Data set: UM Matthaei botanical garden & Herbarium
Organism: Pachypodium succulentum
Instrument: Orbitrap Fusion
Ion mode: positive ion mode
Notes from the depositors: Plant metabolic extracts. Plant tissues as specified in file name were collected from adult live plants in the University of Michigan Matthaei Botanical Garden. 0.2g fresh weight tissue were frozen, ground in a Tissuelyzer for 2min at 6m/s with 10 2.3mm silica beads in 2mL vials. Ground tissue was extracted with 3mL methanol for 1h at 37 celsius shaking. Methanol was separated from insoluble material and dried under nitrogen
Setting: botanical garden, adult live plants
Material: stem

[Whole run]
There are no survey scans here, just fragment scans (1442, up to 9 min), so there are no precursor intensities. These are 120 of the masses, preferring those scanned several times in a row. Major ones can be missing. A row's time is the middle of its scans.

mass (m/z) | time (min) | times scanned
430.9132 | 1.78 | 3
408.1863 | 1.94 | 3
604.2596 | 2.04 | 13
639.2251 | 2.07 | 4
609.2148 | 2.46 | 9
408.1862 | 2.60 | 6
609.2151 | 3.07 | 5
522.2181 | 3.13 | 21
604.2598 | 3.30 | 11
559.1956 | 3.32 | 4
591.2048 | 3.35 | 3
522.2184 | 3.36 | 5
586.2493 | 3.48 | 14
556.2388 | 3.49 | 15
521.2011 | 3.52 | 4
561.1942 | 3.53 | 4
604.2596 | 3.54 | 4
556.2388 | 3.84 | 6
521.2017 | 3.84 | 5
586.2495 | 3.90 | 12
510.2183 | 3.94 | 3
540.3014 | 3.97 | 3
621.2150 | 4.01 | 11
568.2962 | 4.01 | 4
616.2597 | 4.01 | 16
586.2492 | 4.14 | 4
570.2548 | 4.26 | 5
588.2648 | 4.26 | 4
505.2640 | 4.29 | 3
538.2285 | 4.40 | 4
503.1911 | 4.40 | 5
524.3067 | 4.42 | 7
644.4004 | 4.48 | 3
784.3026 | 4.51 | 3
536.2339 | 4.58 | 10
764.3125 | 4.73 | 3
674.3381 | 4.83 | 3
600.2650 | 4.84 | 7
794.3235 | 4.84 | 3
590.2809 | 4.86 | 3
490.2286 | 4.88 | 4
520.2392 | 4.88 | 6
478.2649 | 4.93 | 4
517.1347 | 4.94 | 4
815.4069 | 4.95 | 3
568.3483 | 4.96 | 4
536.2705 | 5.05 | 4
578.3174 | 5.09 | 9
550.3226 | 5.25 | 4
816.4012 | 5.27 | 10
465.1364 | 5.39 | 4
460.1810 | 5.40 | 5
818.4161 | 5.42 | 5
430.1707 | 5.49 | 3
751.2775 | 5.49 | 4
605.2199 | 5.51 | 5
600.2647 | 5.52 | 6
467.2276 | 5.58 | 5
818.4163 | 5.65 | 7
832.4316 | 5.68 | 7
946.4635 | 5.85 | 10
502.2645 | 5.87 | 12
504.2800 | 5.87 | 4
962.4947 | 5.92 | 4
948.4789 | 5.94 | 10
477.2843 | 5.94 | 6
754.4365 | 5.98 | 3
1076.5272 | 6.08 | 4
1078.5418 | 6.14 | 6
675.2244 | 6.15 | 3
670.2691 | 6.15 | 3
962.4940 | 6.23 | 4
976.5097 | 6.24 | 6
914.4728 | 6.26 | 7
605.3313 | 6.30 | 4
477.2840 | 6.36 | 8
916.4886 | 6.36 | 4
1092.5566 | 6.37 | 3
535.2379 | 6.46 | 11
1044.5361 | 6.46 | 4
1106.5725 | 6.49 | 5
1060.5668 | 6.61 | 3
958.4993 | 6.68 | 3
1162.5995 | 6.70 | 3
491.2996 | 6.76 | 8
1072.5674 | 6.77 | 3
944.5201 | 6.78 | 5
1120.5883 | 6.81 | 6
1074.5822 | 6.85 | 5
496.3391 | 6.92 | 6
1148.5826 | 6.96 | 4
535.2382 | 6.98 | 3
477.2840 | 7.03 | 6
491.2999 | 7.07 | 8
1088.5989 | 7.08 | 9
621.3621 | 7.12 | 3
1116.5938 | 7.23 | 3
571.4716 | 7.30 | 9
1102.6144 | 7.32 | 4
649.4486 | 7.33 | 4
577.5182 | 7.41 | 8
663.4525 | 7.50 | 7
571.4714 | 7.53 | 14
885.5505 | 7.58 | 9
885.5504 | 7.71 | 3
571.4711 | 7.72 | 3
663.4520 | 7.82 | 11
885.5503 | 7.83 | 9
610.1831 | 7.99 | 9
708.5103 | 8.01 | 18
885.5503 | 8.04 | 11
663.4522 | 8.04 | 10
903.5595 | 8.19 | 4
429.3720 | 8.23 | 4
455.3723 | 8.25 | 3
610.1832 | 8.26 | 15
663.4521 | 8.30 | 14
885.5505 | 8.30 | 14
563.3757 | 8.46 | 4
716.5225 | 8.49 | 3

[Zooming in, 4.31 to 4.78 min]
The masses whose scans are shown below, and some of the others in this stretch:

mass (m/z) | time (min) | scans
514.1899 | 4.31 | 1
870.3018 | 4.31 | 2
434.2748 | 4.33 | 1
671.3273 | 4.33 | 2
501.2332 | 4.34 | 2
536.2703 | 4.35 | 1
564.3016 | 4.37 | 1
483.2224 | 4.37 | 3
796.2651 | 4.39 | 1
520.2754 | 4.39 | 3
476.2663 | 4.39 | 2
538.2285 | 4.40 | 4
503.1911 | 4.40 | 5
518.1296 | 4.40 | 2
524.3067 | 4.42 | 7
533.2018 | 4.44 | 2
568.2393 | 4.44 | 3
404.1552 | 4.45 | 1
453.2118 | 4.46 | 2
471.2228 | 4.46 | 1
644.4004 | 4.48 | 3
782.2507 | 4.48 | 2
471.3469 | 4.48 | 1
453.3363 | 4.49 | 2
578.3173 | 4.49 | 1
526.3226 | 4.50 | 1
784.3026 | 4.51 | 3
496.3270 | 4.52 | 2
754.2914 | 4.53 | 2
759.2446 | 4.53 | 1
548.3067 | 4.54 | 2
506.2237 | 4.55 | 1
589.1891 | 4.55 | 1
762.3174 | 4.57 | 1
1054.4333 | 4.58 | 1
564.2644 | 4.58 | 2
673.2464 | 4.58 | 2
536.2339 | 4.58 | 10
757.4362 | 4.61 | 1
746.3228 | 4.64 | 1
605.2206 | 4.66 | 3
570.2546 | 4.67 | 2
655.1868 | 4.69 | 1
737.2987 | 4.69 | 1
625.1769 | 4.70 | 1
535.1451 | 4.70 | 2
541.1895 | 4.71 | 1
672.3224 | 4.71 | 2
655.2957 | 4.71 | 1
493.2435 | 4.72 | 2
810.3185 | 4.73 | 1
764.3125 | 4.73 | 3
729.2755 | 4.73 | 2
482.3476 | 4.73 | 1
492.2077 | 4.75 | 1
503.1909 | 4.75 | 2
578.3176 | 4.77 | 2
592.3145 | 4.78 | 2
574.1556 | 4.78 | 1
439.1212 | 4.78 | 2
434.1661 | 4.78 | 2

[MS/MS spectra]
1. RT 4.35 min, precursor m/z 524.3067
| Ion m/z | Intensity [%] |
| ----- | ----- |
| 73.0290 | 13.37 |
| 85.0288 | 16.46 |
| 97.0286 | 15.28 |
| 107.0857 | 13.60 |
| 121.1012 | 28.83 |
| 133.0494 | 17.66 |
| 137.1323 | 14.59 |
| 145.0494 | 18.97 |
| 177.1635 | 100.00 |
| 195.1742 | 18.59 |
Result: C24H46NO11+; most likely C24H42O11 as [M+NH4]+. No structure assigned. Confidence 0.97. Class: Prenol lipids.
Peak formulas, by exact mass:
- 195.1742 C13H23O+
- 177.1635 C13H21+
- 137.1323 C10H17+
- 133.0494 C5H9O4+
- 121.1012 C9H13+
- 107.0857 C8H11+
- 97.0286 C5H5O2+
- 85.0288 C4H5O2+
- 73.0290 C3H5O2+

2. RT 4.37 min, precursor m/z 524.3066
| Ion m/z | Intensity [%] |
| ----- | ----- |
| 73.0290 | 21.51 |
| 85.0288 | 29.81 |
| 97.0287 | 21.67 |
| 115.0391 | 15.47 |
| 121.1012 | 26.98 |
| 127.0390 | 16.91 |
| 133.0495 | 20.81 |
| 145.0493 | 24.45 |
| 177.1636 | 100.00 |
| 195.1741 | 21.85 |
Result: C24H46NO11+; most likely C24H42O11 as [M+NH4]+. No structure assigned. Confidence 0.97. Class: Prenol lipids.
Peak formulas, by exact mass:
- 195.1741 C13H23O+
- 177.1636 C13H21+
- 133.0495 C5H9O4+
- 127.0390 C6H7O3+
- 121.1012 C9H13+
- 115.0391 C5H7O3+
- 97.0287 C5H5O2+
- 85.0288 C4H5O2+
- 73.0290 C3H5O2+

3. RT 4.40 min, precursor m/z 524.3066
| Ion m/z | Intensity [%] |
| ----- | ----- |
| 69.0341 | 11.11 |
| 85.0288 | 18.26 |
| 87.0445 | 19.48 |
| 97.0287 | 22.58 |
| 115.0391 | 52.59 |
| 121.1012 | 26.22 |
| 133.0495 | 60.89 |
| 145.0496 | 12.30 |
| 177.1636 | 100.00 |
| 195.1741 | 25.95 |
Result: [M+NH4]+ of C24H42O11; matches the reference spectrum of CC(O)C=CC1C(C)CC(OC2OC(COC3OCC(O)(CO)C3O)C(O)C(O)C2O)CC1(C)C. No standard was run, so an isomer is possible. Compound class: Prenol lipids.
Peak formulas, by exact mass:
- 195.1741 C13H23O+
- 177.1636 C13H21+
- 133.0495 C5H9O4+
- 121.1012 C9H13+
- 115.0391 C5H7O3+
- 97.0287 C5H5O2+
- 87.0445 C4H7O2+
- 85.0288 C4H5O2+
- 69.0341 C4H5O+

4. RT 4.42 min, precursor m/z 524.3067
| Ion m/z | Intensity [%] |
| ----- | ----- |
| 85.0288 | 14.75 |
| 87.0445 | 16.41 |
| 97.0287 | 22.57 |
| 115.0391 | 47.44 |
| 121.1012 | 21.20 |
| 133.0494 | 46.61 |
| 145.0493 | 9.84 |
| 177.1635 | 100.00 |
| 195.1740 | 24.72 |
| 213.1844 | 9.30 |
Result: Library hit: CC1(C)CC(OC2OC(COC3OCC(O)(CO)C3O)C(O)C(O)C2O)CC(C)C1C=CC(C)O; C24H42O11; [M+NH4]+. A positional isomer or stereoisomer could give the same spectrum. (Lipids and lipid-like molecules / Prenol lipids).
Peak formulas, by exact mass:
- 213.1844 C13H25O2+
- 195.1740 C13H23O+
- 177.1635 C13H21+
- 133.0494 C5H9O4+
- 121.1012 C9H13+
- 115.0391 C5H7O3+
- 97.0287 C5H5O2+
- 87.0445 C4H7O2+
- 85.0288 C4H5O2+

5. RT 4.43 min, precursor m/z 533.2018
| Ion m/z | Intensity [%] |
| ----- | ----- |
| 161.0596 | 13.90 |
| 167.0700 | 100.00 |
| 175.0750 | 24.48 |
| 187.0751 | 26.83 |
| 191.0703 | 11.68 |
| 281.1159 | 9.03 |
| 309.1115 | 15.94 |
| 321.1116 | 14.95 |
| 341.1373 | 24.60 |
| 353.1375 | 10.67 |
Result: [M+H-H2O]+ of C27H34O12; a weak lead is COc1cc(C2Oc3c(OC)cc(C=CCO)cc3C2COC2OC(CO)C(O)C(O)C2O)cc(OC)c1O or something close to it. Confidence 0.51. Class: 2-arylbenzofuran flavonoids.
Peak formulas, by exact mass:
- 353.1375 C21H21O5+
- 341.1373 C20H21O5+
- 321.1116 C20H17O4+
- 309.1115 C19H17O4+
- 281.1159 C18H17O3+
- 191.0703 C11H11O3+
- 187.0751 C12H11O2+
- 175.0750 C11H11O2+
- 167.0700 C9H11O3+
- 161.0596 C10H9O2+

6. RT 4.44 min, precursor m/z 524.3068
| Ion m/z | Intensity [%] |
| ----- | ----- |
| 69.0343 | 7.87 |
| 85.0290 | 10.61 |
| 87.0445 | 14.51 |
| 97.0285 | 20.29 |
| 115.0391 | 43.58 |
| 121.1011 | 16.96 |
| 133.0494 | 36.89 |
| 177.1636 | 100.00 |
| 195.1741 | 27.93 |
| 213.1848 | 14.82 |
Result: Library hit: CC(O)C=CC1C(C)CC(OC2OC(COC3OCC(O)(CO)C3O)C(O)C(O)C2O)CC1(C)C; C24H42O11; [M+NH4]+. Regioisomers cannot be ruled out by MS2. (Lipids and lipid-like molecules / Prenol lipids).
Peak formulas, by exact mass:
- 213.1848 C13H25O2+
- 195.1741 C13H23O+
- 177.1636 C13H21+
- 133.0494 C5H9O4+
- 121.1011 C9H13+
- 115.0391 C5H7O3+
- 97.0285 C5H5O2+
- 87.0445 C4H7O2+
- 85.0290 C4H5O2+
- 69.0343 C4H5O+

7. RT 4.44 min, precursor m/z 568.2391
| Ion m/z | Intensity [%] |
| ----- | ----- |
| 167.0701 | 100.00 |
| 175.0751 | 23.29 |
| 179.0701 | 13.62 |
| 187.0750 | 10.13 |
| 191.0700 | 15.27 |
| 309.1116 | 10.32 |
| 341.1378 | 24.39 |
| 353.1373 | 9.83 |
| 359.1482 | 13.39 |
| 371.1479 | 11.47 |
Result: Appears at about the same time as scan 5, and the two masses fit one molecule, C27H34O12, as [M+H-H2O]+ there and [M+NH4]+ here. Going by this scan only: [M+NH4]+ of C27H34O12; a weak lead is Scorzonoside, COc1cc(C2Oc3c(OC)cc(C=CCO)cc3C2CO)cc(OC)c1OC1OC(CO)C(O)C(O)C1O or something close to it. Confidence 0.52. Class: 2-arylbenzofuran flavonoids.
Peak formulas, by exact mass:
- 371.1479 C21H23O6+
- 359.1482 C20H23O6+
- 341.1378 C20H21O5+
- 309.1116 C19H17O4+
- 191.0700 C11H11O3+
- 187.0750 C12H11O2+
- 179.0701 C10H11O3+
- 175.0751 C11H11O2+
- 167.0701 C9H11O3+
Structure candidates for C27H34O12 [M+NH4]+, most likely first:
- 0.13 Scorzonoside, COc1cc(C2Oc3c(OC)cc(C=CCO)cc3C2CO)cc(OC)c1OC1OC(CO)C(O)C(O)C1O
- 0.04 COc1cc(C2Oc3c(OC)cc(C=CCO)cc3C2COC2OC(CO)C(O)C(O)C2O)cc(OC)c1O
- 0.83 other

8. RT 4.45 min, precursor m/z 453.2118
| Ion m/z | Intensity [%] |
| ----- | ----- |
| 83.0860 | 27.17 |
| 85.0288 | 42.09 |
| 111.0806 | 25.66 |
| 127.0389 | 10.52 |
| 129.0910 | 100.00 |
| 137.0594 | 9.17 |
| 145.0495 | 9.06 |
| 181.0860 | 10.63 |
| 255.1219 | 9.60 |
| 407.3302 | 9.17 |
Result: Best ion formula, uncertain: C23H33O9+. This ion alone may not settle the call. Confidence 0.81.
Peak formulas, by exact mass:
- 255.1219 C13H19O5+
- 181.0860 C10H13O3+
- 137.0594 C8H9O2+
- 129.0910 C7H13O2+
- 127.0389 C6H7O3+
- 111.0806 C7H11O+
- 85.0288 C4H5O2+
- 83.0860 C6H11+

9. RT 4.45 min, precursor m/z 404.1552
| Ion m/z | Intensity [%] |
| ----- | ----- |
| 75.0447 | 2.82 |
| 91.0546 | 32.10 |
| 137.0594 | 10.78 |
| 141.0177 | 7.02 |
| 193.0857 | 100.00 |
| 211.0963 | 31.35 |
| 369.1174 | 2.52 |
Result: C17H26NO10+; most likely C17H22O10 as [M+NH4]+. No structure assigned. Confidence 1.00. Class: Organooxygen compounds.
Peak formulas, by exact mass:
- 211.0963 C11H15O4+
- 193.0857 C11H13O3+
- 141.0177 C6H5O4+
- 137.0594 C8H9O2+
- 91.0546 C7H7+
Structure candidates for C17H22O10 [M+NH4]+, most likely first:
- 0.07 O=C(Cc1ccccc1)OCC(CO)OC1OC(C(=O)O)C(O)C(O)C1O (in silico)
- 0.04 O=C(Cc1ccccc1)OCC(O)COC1OC(C(=O)O)C(O)C(O)C1O (in silico)
- 0.89 other

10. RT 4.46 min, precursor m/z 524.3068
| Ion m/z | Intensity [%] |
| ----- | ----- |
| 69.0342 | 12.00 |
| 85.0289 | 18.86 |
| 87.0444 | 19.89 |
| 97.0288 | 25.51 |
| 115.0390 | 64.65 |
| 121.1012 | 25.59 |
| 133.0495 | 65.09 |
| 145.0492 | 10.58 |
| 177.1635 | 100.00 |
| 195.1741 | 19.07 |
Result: C24H42O11, [M+NH4]+, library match (level 2). SMILES CC(O)C=CC1C(C)CC(OC2OC(COC3OCC(O)(CO)C3O)C(O)C(O)C2O)CC1(C)C Isomers are not excluded. Class: Prenol lipids.
Peak formulas, by exact mass:
- 195.1741 C13H23O+
- 177.1635 C13H21+
- 133.0495 C5H9O4+
- 121.1012 C9H13+
- 115.0390 C5H7O3+
- 97.0288 C5H5O2+
- 87.0444 C4H7O2+
- 85.0289 C4H5O2+
- 69.0342 C4H5O+

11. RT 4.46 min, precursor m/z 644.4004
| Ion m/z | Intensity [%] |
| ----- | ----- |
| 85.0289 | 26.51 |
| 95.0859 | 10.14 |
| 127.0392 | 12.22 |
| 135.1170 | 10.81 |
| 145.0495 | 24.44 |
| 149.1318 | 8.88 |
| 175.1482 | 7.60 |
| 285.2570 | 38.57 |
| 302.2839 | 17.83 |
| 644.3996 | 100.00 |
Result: C33H58NO11+; most likely C33H57NO11 as [M+H]+. No structure assigned. Confidence 0.93. Class: Steroids and steroid derivatives.
Peak formulas, by exact mass:
- 644.3996 C33H58NO11+ (precursor)
- 302.2839 C21H36N+
- 285.2570 C21H33+
- 175.1482 C13H19+
- 149.1318 C11H17+
- 135.1170 C10H15+
- 127.0392 C6H7O3+
- 95.0859 C7H11+
- 85.0289 C4H5O2+

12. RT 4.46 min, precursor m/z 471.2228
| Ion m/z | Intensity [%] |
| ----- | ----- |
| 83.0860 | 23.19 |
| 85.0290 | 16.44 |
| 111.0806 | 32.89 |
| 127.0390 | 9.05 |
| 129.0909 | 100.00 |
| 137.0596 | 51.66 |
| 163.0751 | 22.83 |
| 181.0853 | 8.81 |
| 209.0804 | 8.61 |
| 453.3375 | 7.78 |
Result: Best ion formula, uncertain: C24H31N4O6+. A better scan would help confirm this. Confidence 0.71.
Peak formulas, by exact mass:
- 209.0804 C11H13O4+
- 181.0853 C10H13O3+
- 163.0751 C10H11O2+
- 137.0596 C8H9O2+
- 129.0909 C7H13O2+
- 127.0390 C6H7O3+
- 111.0806 C7H11O+
- 85.0290 C4H5O2+
- 83.0860 C6H11+

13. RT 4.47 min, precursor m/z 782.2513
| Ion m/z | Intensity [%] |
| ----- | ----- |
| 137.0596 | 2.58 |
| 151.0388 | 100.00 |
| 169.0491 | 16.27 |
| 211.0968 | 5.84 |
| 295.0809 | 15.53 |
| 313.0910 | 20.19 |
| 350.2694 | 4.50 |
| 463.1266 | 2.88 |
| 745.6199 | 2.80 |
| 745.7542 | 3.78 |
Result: C35H44NO19+; most likely C35H40O19 as [M+NH4]+. No structure assigned. Confidence 0.96. Class: Tannins.
Peak formulas, by exact mass:
- 350.2694 C21H36NO3+
- 313.0910 C14H17O8+
- 295.0809 C14H15O7+
- 211.0968 C11H15O4+
- 169.0491 C8H9O4+
- 151.0388 C8H7O3+
Structure candidates for C35H40O19 [M+NH4]+, most likely first:
- 0.13 COc1cc(C(=O)OCC2OC(Oc3ccc(OC4OC(COC(=O)c5ccc(O)c(OC)c5)C(O)C(O)C4O)c(OC)c3)C(O)C(O)C2O)ccc1O
- 0.87 other

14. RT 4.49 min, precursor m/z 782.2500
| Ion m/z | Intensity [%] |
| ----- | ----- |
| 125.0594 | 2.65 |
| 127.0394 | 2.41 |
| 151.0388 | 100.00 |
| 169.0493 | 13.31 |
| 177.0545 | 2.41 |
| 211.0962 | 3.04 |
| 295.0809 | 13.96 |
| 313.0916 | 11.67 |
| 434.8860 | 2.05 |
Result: C35H44NO19+; most likely C35H40O19 as [M+NH4]+. No structure assigned. Confidence 0.97. Class: Tannins.
Peak formulas, by exact mass:
- 313.0916 C14H17O8+
- 295.0809 C14H15O7+
- 169.0493 C8H9O4+
- 151.0388 C8H7O3+
Structure candidates for C35H40O19 [M+NH4]+, most likely first:
- 0.13 COc1cc(C(=O)OCC2OC(Oc3ccc(OC4OC(COC(=O)c5ccc(O)c(OC)c5)C(O)C(O)C4O)c(OC)c3)C(O)C(O)C2O)ccc1O
- 0.87 other

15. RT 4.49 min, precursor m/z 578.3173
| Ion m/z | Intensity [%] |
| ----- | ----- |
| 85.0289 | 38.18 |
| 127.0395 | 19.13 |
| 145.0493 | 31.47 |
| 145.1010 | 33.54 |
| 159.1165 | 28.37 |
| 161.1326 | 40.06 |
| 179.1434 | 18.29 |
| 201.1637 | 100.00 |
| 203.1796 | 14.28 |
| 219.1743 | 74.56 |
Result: C27H48NO12+; most likely C27H44O12 as [M+NH4]+. No structure assigned. Confidence 0.97.
Peak formulas, by exact mass:
- 219.1743 C15H23O+
- 203.1796 C15H23+
- 201.1637 C15H21+
- 179.1434 C12H19O+
- 161.1326 C12H17+
- 159.1165 C12H15+
- 145.1010 C11H13+
- 127.0395 C6H7O3+
- 85.0289 C4H5O2+

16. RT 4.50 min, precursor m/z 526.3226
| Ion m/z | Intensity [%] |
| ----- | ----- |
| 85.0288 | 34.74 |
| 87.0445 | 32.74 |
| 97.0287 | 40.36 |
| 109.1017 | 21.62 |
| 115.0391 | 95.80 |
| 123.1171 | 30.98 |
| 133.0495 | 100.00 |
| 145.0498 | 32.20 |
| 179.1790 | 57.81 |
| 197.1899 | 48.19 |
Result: [M+NH4]+ of C24H44O11; a weak lead is CC(O)CCC1C(C)CC(OC2OC(COC3OCC(O)(CO)C3O)C(O)C(O)C2O)CC1(C)C or something close to it. Confidence 0.51.
Peak formulas, by exact mass:
- 197.1899 C13H25O+
- 179.1790 C13H23+
- 133.0495 C5H9O4+
- 123.1171 C9H15+
- 115.0391 C5H7O3+
- 109.1017 C8H13+
- 97.0287 C5H5O2+
- 87.0445 C4H7O2+
- 85.0288 C4H5O2+

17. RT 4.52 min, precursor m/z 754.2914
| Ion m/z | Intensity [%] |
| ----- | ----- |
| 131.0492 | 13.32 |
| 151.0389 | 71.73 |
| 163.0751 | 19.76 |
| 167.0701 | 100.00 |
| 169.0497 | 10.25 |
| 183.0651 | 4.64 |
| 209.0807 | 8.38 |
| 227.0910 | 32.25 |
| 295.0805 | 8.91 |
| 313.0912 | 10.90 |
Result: Candidate ion formulas, none certain: C35H48NO17+, score 0.80. If right, neutral C35H44O17, [M+NH4]+. Under C35H48NO17+: fragment formulas: 313.0912 C14H17O8+, 295.0805 C14H15O7+, 227.0910 C11H15O5+, 209.0807 C11H13O4+, 183.0651 C9H11O4+, 169.0497 C8H9O4+, 167.0701 C9H11O3+, 163.0751 C10H11O2+, 151.0389 C8H7O3+, 131.0492 C9H7O+.

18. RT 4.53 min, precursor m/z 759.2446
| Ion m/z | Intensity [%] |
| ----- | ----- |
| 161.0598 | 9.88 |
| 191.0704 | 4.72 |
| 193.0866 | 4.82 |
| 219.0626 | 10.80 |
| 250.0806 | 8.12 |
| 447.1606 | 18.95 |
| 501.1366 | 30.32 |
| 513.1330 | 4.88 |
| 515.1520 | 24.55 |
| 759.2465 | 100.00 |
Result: Candidate ion formulas, none certain: C48H36N2NaO6+, score 0.10.

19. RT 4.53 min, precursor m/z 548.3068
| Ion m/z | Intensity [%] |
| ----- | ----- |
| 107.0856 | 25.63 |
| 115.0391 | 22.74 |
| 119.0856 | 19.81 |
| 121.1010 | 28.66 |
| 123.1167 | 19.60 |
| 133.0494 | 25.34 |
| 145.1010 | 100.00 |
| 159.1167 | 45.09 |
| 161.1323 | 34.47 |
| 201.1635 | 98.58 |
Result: C26H46NO11+; most likely C26H42O11 as [M+NH4]+. No structure assigned. Confidence 0.95. Class: Prenol lipids.
Peak formulas, by exact mass:
- 201.1635 C15H21+
- 161.1323 C12H17+
- 159.1167 C12H15+
- 145.1010 C11H13+
- 133.0494 C5H9O4+
- 123.1167 C9H15+
- 121.1010 C9H13+
- 119.0856 C9H11+
- 115.0391 C5H7O3+
- 107.0856 C8H11+

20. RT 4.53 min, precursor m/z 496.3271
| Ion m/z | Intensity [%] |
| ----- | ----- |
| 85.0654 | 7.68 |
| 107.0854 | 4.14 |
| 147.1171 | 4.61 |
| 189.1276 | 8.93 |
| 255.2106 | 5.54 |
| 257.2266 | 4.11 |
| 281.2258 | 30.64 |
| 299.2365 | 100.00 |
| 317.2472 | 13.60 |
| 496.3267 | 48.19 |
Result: Ion formula C27H46NO7+; adduct and structure open. Confidence 0.95. Class: Steroids and steroid derivatives.
Peak formulas, by exact mass:
- 496.3267 C27H46NO7+ (precursor)
- 317.2472 C21H33O2+
- 299.2365 C21H31O+
- 257.2266 C19H29+
- 255.2106 C19H27+
- 189.1276 C13H17O+
- 147.1171 C11H15+
- 107.0854 C8H11+
- 85.0654 C5H9O+

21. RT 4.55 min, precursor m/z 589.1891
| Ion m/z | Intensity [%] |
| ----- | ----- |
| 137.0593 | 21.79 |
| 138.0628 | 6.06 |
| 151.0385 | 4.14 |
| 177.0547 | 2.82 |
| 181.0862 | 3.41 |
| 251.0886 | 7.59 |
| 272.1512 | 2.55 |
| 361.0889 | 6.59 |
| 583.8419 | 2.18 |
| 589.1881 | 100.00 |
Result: Best ion formula, uncertain: C27H34NaO13+. Confidence 0.83.
Peak formulas, by exact mass:
- 589.1881 C27H34NaO13+ (precursor)
- 361.0889 C16H18NaO8+
- 251.0886 C11H16NaO5+
- 181.0862 C10H13O3+
- 177.0547 C10H9O3+
- 151.0385 C8H7O3+
- 137.0593 C8H9O2+

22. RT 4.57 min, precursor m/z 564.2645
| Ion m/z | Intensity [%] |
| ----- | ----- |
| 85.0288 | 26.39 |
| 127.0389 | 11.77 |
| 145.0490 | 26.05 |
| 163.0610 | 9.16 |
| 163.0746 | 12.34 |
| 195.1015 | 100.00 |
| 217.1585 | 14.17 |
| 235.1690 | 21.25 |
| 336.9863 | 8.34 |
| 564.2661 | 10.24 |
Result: C25H42NO13+; most likely C25H38O13 as [M+NH4]+. No structure assigned. Confidence 0.86.
Peak formulas, by exact mass:
- 564.2661 C25H42NO13+ (precursor)
- 235.1690 C15H23O2+
- 217.1585 C15H21O+
- 195.1015 C11H15O3+
- 163.0746 C10H11O2+
- 127.0389 C6H7O3+
- 85.0288 C4H5O2+

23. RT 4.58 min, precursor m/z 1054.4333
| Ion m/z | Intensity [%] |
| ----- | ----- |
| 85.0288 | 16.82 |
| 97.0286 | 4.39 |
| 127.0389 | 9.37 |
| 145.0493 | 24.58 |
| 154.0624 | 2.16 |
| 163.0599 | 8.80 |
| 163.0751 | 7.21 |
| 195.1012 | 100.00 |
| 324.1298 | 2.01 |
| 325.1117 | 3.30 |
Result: C46H72NO26+; most likely C23H34O13 as [2M+NH4]+. No structure assigned. Confidence 0.87. Class: Fatty Acyls. This ion alone may not settle the call.
Peak formulas, by exact mass:
- 195.1012 C11H15O3+
- 163.0751 C10H11O2+
- 163.0599 C6H11O5+
- 127.0389 C6H7O3+
- 97.0286 C5H5O2+
- 85.0288 C4H5O2+

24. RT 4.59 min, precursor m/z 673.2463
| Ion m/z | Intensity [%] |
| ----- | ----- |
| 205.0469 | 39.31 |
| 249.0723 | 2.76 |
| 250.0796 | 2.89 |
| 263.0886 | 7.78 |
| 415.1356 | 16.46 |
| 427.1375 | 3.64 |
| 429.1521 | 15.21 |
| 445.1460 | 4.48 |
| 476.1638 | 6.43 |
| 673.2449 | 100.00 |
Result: C32H42NaO14+; most likely C32H42O14 as [M+Na]+. No structure assigned. Confidence 0.98.
Peak formulas, by exact mass:
- 673.2449 C32H42NaO14+ (precursor)
- 476.1638 C22H29NaO10+•
- 445.1460 C21H26NaO9+
- 415.1356 C20H24NaO8+
- 263.0886 C12H16NaO5+
- 249.0723 C11H14NaO5+
- 205.0469 C9H10NaO4+
Structure candidates for C32H42O14 [M+Na]+, most likely first:
- 0.34 COc1cc(C(O)C(CO)Oc2c(OC)cc(C(O)C(CO)Oc3c(OC)cc(CC(O)CO)cc3OC)cc2OC)ccc1O
- 0.05 COc1cc(C(O)C(CO)Oc2c(OC)cc(C(O)C(CO)Oc3c(OC)cc(C(C)O)cc3OC)cc2OC)cc(OC)c1O (in silico)
- 0.61 other

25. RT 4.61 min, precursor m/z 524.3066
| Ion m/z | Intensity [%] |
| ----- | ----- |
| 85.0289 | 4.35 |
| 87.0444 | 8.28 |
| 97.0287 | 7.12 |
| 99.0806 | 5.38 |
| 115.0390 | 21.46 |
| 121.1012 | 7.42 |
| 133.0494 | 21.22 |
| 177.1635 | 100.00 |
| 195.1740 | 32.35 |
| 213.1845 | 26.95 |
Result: [M+NH4]+ of C24H42O11; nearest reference CC(O)C=CC1C(C)CC(OC2OC(COC3OCC(O)(CO)C3O)C(O)C(O)C2O)CC1(C)C, or a close isomer. Belongs to Lipids and lipid-like molecules / Prenol lipids.
Peak formulas, by exact mass:
- 195.1740 C13H23O+
- 177.1635 C13H21+
- 133.0494 C5H9O4+
- 121.1012 C9H13+
- 115.0390 C5H7O3+
- 97.0287 C5H5O2+
- 87.0444 C4H7O2+
- 85.0289 C4H5O2+

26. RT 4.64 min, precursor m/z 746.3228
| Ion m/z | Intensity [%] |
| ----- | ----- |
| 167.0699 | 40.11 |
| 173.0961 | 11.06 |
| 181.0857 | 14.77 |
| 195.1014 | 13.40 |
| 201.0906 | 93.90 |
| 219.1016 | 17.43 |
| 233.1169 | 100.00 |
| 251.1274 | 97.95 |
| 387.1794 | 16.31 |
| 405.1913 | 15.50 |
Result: C34H52NO17+; most likely C34H48O17 as [M+NH4]+. No structure assigned. Confidence 0.96. Class: Lignan glycosides.
Peak formulas, by exact mass:
- 405.1913 C22H29O7+
- 387.1794 C22H27O6+
- 251.1274 C14H19O4+
- 233.1169 C14H17O3+
- 219.1016 C13H15O3+
- 201.0906 C13H13O2+
- 195.1014 C11H15O3+
- 181.0857 C10H13O3+
- 173.0961 C12H13O+
- 167.0699 C9H11O3+
Structure candidates for C34H48O17 [M+NH4]+, most likely first:
- 0.16 COc1cc(C2OC(c3cc(OC)c(OC4OC(CO)C(O)C(O)C4O)c(OC)c3)C(C)C2C)cc(OC)c1OC1OC(CO)C(O)C(O)C1O (in silico)
- 0.84 other

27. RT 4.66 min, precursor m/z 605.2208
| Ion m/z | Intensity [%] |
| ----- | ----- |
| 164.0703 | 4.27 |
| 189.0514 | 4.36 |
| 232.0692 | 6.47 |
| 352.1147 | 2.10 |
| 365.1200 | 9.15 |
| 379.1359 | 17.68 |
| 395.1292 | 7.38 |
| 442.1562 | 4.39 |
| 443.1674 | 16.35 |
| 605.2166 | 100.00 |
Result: C28H38NaO13+; most likely C28H38O13 as [M+Na]+. No structure assigned. Confidence 0.98.
Peak formulas, by exact mass:
- 605.2166 C28H38NaO13+ (precursor)
- 443.1674 C22H28NaO8+
- 395.1292 C17H24NaO9+
- 379.1359 C17H24NaO8+
- 365.1200 C16H22NaO8+
- 352.1147 C17H20O8+•
- 189.0514 C9H10NaO3+
Structure candidates for C28H38O13 [M+Na]+, most likely first:
- 0.16 COc1cc(C=CCO)cc(OC)c1OC(CO)Cc1cc(OC)c(OC2OC(CO)C(O)C(O)C2O)c(OC)c1 (in silico)
- 0.07 COc1cc(C=CCO)cc(OC)c1OC(C)C(O)c1cc(OC)c(OC2OC(CO)C(O)C(O)C2O)c(OC)c1
- 0.77 other

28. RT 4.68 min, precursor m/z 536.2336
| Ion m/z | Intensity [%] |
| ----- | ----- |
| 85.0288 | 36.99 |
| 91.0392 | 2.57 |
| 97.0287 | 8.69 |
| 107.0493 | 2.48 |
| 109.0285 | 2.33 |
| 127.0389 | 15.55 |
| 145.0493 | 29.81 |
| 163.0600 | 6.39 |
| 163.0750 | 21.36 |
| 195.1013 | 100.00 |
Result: Elutes with scan 23, and together they fit one molecule, C23H34O13, as [2M+NH4]+ there and [M+NH4]+ here. [M+NH4]+ of C23H34O13; a weak lead is C=CCc1cc(OC)c(OC2OC(COC3OC(CO)C(O)C(O)C3O)C(O)C(O)C2O)c(OC)c1 or something close to it. Confidence 0.52.
Peak formulas, by exact mass:
- 195.1013 C11H15O3+
- 163.0750 C10H11O2+
- 163.0600 C6H11O5+
- 127.0389 C6H7O3+
- 97.0287 C5H5O2+
- 85.0288 C4H5O2+
Structure candidates for C23H34O13 [M+NH4]+, most likely first:
- 0.23 C=CCc1cc(OC)c(OC2OC(COC3OC(CO)C(O)C(O)C3O)C(O)C(O)C2O)c(OC)c1
- 0.77 other

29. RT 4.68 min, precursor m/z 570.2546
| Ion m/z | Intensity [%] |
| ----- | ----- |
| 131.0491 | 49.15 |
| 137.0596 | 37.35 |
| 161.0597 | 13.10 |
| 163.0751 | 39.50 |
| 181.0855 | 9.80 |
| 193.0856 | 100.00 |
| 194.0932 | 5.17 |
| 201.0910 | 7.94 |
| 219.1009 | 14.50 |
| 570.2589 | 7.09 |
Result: C27H40NO12+; most likely C27H36O12 as [M+NH4]+. No structure assigned. Confidence 0.99.
Peak formulas, by exact mass:
- 570.2589 C27H40NO12+ (precursor)
- 219.1009 C13H15O3+
- 201.0910 C13H13O2+
- 193.0856 C11H13O3+
- 181.0855 C10H13O3+
- 163.0751 C10H11O2+
- 161.0597 C10H9O2+
- 137.0596 C8H9O2+
- 131.0491 C9H7O+

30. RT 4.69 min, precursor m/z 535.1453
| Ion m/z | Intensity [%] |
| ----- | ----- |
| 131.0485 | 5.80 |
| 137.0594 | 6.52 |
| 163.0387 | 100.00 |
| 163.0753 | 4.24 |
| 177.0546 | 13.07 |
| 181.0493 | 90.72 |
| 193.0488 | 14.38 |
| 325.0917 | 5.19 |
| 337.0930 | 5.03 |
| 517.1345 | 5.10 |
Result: Ion formula C25H27O13+; adduct and structure open. Confidence 1.00. Class: Tannins.
Peak formulas, by exact mass:
- 517.1345 C25H25O12+ (H2O lost)
- 337.0930 C16H17O8+
- 325.0917 C15H17O8+
- 193.0488 C10H9O4+
- 181.0493 C9H9O4+
- 177.0546 C10H9O3+
- 163.0753 C10H11O2+
- 163.0387 C9H7O3+
- 137.0594 C8H9O2+
- 131.0485 C9H7O+

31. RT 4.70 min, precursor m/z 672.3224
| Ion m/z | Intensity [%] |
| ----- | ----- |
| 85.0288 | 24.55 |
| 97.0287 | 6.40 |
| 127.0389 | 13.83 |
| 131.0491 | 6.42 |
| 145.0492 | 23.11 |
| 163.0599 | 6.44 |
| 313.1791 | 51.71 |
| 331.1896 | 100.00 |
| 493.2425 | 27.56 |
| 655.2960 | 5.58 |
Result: C32H50NO14+; most likely C32H46O14 as [M+NH4]+. No structure assigned. Confidence 0.98.
Peak formulas, by exact mass:
- 655.2960 C32H47O14+ (NH3 lost)
- 493.2425 C26H37O9+
- 331.1896 C20H27O4+
- 313.1791 C20H25O3+
- 163.0599 C6H11O5+
- 131.0491 C9H7O+
- 127.0389 C6H7O3+
- 97.0287 C5H5O2+
- 85.0288 C4H5O2+

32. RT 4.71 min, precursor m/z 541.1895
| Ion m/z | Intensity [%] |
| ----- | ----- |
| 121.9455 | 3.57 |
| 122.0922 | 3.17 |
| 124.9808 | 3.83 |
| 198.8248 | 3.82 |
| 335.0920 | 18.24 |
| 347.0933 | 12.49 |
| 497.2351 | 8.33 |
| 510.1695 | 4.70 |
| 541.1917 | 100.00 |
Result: Ion formula C23H34NaO13+; adduct and structure open. This ion alone may not settle the call.

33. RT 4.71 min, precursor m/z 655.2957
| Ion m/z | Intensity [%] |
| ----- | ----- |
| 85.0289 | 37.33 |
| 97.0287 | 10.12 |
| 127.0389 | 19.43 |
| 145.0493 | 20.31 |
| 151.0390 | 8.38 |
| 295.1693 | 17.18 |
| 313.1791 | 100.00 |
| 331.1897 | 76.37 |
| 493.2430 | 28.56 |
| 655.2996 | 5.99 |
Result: Appears at about the same time as scan 31, and the two masses fit one molecule, C32H46O14, as [M+NH4]+ there and [M+H]+ here. That would make the ion C32H47O14+.
Peak formulas, by exact mass:
- 655.2996 C32H47O14+ (precursor)
- 493.2430 C26H37O9+
- 331.1897 C20H27O4+
- 313.1791 C20H25O3+
- 295.1693 C20H23O2+
- 151.0390 C8H7O3+
- 127.0389 C6H7O3+
- 97.0287 C5H5O2+
- 85.0289 C4H5O2+

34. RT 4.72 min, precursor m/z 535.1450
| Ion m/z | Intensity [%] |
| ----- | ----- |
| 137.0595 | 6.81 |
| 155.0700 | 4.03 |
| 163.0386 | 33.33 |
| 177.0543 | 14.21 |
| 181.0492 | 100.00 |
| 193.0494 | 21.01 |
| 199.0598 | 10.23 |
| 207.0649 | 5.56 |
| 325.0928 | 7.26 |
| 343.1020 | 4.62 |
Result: Ion formula C25H27O13+; adduct and structure open. Confidence 1.00. Class: Tannins.
Peak formulas, by exact mass:
- 343.1020 C15H19O9+
- 325.0928 C15H17O8+
- 207.0649 C11H11O4+
- 199.0598 C9H11O5+
- 193.0494 C10H9O4+
- 181.0492 C9H9O4+
- 177.0543 C10H9O3+
- 163.0386 C9H7O3+
- 155.0700 C8H11O3+
- 137.0595 C8H9O2+

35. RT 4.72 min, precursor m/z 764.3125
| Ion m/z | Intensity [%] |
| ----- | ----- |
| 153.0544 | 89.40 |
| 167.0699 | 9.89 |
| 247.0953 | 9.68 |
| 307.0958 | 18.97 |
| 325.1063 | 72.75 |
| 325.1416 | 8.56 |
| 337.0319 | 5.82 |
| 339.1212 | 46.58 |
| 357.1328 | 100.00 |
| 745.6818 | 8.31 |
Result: C37H50NO16+; most likely C37H46O16 as [M+NH4]+. No structure assigned. Confidence 0.95. Class: 2-arylbenzofuran flavonoids.
Peak formulas, by exact mass:
- 357.1328 C20H21O6+
- 339.1212 C20H19O5+
- 325.1416 C20H21O4+
- 325.1063 C19H17O5+
- 307.0958 C19H15O4+
- 247.0953 C14H15O4+
- 167.0699 C9H11O3+
- 153.0544 C8H9O3+
Structure candidates for C37H46O16 [M+NH4]+, most likely first:
- 0.12 COc1cc(C(O)C(CO)Oc2c(OC)cc(C3Oc4c(OC)cc(C=CCO)cc4C3COC3OC(CO)C(O)C(O)C3O)cc2OC)ccc1O
- 0.03 COc1cc(C(O)C(CO)Oc2c(OC)cc(C3Oc4c(OC)cc(C=CCO)cc4C3CO)cc2OC)ccc1OC1OC(CO)C(O)C(O)C1O (in silico)
- 0.85 other

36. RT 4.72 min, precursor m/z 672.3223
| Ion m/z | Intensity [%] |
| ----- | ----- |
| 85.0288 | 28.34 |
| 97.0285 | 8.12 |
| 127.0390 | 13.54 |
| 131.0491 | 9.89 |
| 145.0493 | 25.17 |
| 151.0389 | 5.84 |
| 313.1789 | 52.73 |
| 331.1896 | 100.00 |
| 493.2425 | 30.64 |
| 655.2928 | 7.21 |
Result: C32H50NO14+; most likely C32H46O14 as [M+NH4]+. No structure assigned. Confidence 0.98.
Peak formulas, by exact mass:
- 655.2928 C32H47O14+ (NH3 lost)
- 493.2425 C26H37O9+
- 331.1896 C20H27O4+
- 313.1789 C20H25O3+
- 151.0389 C8H7O3+
- 131.0491 C9H7O+
- 127.0390 C6H7O3+
- 97.0285 C5H5O2+
- 85.0288 C4H5O2+

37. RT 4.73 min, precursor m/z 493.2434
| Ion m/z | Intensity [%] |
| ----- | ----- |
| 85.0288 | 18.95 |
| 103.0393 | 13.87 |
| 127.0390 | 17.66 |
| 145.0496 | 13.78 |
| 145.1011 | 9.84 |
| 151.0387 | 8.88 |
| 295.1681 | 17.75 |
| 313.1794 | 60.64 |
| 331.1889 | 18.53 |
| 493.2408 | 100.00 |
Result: Best ion formula, uncertain: C26H37O9+. Confidence 0.78.
Peak formulas, by exact mass:
- 493.2408 C26H37O9+ (precursor)
- 331.1889 C20H27O4+
- 313.1794 C20H25O3+
- 295.1681 C20H23O2+
- 151.0387 C8H7O3+
- 145.1011 C11H13+
- 127.0390 C6H7O3+
- 103.0393 C4H7O3+
- 85.0288 C4H5O2+

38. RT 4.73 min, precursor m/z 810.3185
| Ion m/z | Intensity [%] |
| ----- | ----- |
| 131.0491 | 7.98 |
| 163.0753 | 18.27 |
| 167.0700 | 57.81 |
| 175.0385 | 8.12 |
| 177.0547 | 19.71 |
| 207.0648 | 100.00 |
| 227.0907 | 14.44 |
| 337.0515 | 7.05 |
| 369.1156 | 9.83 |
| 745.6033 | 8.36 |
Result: C38H52NO18+; most likely C38H48O18 as [M+NH4]+. No structure assigned. Confidence 0.85.
Peak formulas, by exact mass:
- 227.0907 C11H15O5+
- 207.0648 C11H11O4+
- 177.0547 C10H9O3+
- 175.0385 C10H7O3+
- 167.0700 C9H11O3+
- 163.0753 C10H11O2+
- 131.0491 C9H7O+

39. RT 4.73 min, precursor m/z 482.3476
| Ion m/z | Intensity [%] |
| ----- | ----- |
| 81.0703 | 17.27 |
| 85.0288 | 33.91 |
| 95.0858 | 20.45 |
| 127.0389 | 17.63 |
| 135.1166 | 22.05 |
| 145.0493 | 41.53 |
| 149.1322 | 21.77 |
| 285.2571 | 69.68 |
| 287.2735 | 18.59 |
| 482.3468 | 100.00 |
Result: C27H48NO6+; most likely C27H44O6 as [M+NH4]+. No structure assigned. Confidence 0.79.
Peak formulas, by exact mass:
- 482.3468 C27H48NO6+ (precursor)
- 287.2735 C21H35+
- 285.2571 C21H33+
- 149.1322 C11H17+
- 135.1166 C10H15+
- 127.0389 C6H7O3+
- 95.0858 C7H11+
- 85.0288 C4H5O2+
- 81.0703 C6H9+

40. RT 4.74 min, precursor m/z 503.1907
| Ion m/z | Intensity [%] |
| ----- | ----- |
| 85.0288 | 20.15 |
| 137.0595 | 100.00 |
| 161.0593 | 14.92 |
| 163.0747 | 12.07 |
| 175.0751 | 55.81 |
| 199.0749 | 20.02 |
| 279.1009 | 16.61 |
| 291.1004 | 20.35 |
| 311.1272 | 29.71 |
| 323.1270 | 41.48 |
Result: Ion formula C26H31O10+; adduct and structure open. Confidence 1.00.
Peak formulas, by exact mass:
- 323.1270 C20H19O4+
- 311.1272 C19H19O4+
- 291.1004 C19H15O3+
- 279.1009 C18H15O3+
- 199.0749 C13H11O2+
- 175.0751 C11H11O2+
- 163.0747 C10H11O2+
- 161.0593 C10H9O2+
- 137.0595 C8H9O2+
- 85.0288 C4H5O2+

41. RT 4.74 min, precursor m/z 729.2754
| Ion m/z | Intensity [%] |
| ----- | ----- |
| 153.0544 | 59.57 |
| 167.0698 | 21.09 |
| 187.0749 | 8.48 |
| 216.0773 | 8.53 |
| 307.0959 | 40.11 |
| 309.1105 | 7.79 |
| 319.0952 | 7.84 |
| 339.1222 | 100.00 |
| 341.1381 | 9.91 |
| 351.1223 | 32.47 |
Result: Elutes with scan 35, and the two masses fit one molecule, C37H46O16, as [M+NH4]+ there and [M+H-H2O]+ here. So this ion is probably C37H45O15+.
Peak formulas, by exact mass:
- 351.1223 C21H19O5+
- 341.1381 C20H21O5+
- 339.1222 C20H19O5+
- 319.0952 C20H15O4+
- 309.1105 C19H17O4+
- 307.0959 C19H15O4+
- 187.0749 C12H11O2+
- 167.0698 C9H11O3+
- 153.0544 C8H9O3+

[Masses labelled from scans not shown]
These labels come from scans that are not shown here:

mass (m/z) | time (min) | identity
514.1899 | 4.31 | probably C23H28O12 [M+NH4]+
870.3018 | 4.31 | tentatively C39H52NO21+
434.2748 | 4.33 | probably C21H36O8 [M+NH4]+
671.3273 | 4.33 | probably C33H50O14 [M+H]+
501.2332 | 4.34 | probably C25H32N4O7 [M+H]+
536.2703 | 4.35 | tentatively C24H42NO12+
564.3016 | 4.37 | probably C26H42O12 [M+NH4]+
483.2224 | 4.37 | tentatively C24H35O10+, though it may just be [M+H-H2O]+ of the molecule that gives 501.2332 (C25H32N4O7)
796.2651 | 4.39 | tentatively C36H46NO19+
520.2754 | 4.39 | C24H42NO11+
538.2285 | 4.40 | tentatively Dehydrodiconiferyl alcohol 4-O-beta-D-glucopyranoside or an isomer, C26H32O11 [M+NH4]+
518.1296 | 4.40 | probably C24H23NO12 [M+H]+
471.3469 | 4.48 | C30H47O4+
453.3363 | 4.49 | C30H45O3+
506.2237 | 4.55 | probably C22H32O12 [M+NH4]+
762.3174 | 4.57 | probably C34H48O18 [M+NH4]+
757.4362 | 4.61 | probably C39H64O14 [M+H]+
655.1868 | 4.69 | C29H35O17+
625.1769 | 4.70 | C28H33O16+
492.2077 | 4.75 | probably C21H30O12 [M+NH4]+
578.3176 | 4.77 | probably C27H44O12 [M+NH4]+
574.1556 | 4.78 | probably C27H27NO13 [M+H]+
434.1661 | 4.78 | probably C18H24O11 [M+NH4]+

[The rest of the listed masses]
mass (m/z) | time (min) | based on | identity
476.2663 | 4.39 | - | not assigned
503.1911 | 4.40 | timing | probably [M+H-H2O]+ of the molecule that gives 538.2285 (C26H32O11)
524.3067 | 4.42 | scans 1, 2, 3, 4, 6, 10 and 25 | putatively CC(O)C=CC1C(C)CC(OC2OC(COC3OCC(O)(CO)C3O)C(O)C(O)C2O)CC1(C)C or an isomer, C24H42O11 [M+NH4]+
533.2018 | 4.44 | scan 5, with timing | tentatively COc1cc(C2Oc3c(OC)cc(C=CCO)cc3C2COC2OC(CO)C(O)C(O)C2O)cc(OC)c1O or an isomer, C27H34O12 [M+H-H2O]+, though it may just be [M+H-H2O]+ of the molecule that gives 568.2393 (tentatively Scorzonoside or an isomer)
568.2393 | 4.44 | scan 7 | tentatively Scorzonoside or an isomer, C27H34O12 [M+NH4]+
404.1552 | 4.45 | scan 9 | probably C17H22O10 [M+NH4]+
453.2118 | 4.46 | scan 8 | tentatively C23H33O9+
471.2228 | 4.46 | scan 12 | tentatively C24H31N4O6+
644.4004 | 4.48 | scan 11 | probably C33H57NO11 [M+H]+
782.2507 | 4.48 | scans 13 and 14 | probably C35H40O19 [M+NH4]+
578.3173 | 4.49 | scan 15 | probably C27H44O12 [M+NH4]+
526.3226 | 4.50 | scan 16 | tentatively CC(O)CCC1C(C)CC(OC2OC(COC3OCC(O)(CO)C3O)C(O)C(O)C2O)CC1(C)C or an isomer, C24H44O11 [M+NH4]+
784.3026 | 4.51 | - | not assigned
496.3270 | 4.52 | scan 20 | C27H46NO7+
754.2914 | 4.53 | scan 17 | not assigned
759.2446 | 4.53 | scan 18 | not assigned
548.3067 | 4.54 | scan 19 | probably C26H42O11 [M+NH4]+
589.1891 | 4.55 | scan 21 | tentatively C27H34NaO13+
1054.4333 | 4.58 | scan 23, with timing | probably [2M+NH4]+ of the molecule that gives 536.2339 (C23H34O13)
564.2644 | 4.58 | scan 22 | probably C25H38O13 [M+NH4]+
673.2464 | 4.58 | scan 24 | probably C32H42O14 [M+Na]+
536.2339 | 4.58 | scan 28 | tentatively C=CCc1cc(OC)c(OC2OC(COC3OC(CO)C(O)C(O)C3O)C(O)C(O)C2O)c(OC)c1 or an isomer, C23H34O13 [M+NH4]+
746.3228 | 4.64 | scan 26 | probably C34H48O17 [M+NH4]+
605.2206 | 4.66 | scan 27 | probably C28H38O13 [M+Na]+
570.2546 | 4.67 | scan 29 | probably C27H36O12 [M+NH4]+
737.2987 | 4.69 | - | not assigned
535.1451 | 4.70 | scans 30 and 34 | C25H27O13+
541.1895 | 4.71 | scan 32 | probably C23H34NaO13+
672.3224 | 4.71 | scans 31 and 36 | probably C32H46O14 [M+NH4]+
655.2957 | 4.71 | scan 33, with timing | probably [M+H]+ of the molecule that gives 672.3224 (C32H46O14)
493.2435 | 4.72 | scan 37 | tentatively C26H37O9+
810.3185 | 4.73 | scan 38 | probably C38H48O18 [M+NH4]+
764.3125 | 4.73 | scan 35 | probably C37H46O16 [M+NH4]+
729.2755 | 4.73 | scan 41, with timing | probably [M+H-H2O]+ of the molecule that gives 764.3125 (C37H46O16)
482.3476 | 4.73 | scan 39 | probably C27H44O6 [M+NH4]+
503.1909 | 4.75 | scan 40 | C26H31O10+
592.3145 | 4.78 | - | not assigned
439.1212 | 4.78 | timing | probably [M+Na]+ of the molecule that gives 434.1661 (C18H24O11)

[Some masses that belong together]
- At 4.40 min, 2 masses probably come from one molecule, tentatively Dehydrodiconiferyl alcohol 4-O-beta-D-glucopyranoside or an isomer (C26H32O11): 538.2285 [M+NH4]+ and 503.1911 [M+H-H2O]+.
- At 4.58 min, 2 masses probably come from one molecule, tentatively C=CCc1cc(OC)c(OC2OC(COC3OC(CO)C(O)C(O)C3O)C(O)C(O)C2O)c(OC)c1 or an isomer (C23H34O13): 536.2339 [M+NH4]+ and 1054.4333 [2M+NH4]+.
- At 4.71 min, 2 masses probably come from one molecule, C32H46O14: 672.3224 [M+NH4]+ and 655.2957 [M+H]+.
- At 4.73 min, 2 masses probably come from one molecule, C37H46O16: 764.3125 [M+NH4]+ and 729.2755 [M+H-H2O]+.
- At 4.78 min, 2 masses probably come from one molecule, C18H24O11: 434.1661 [M+NH4]+ and 439.1212 [M+Na]+.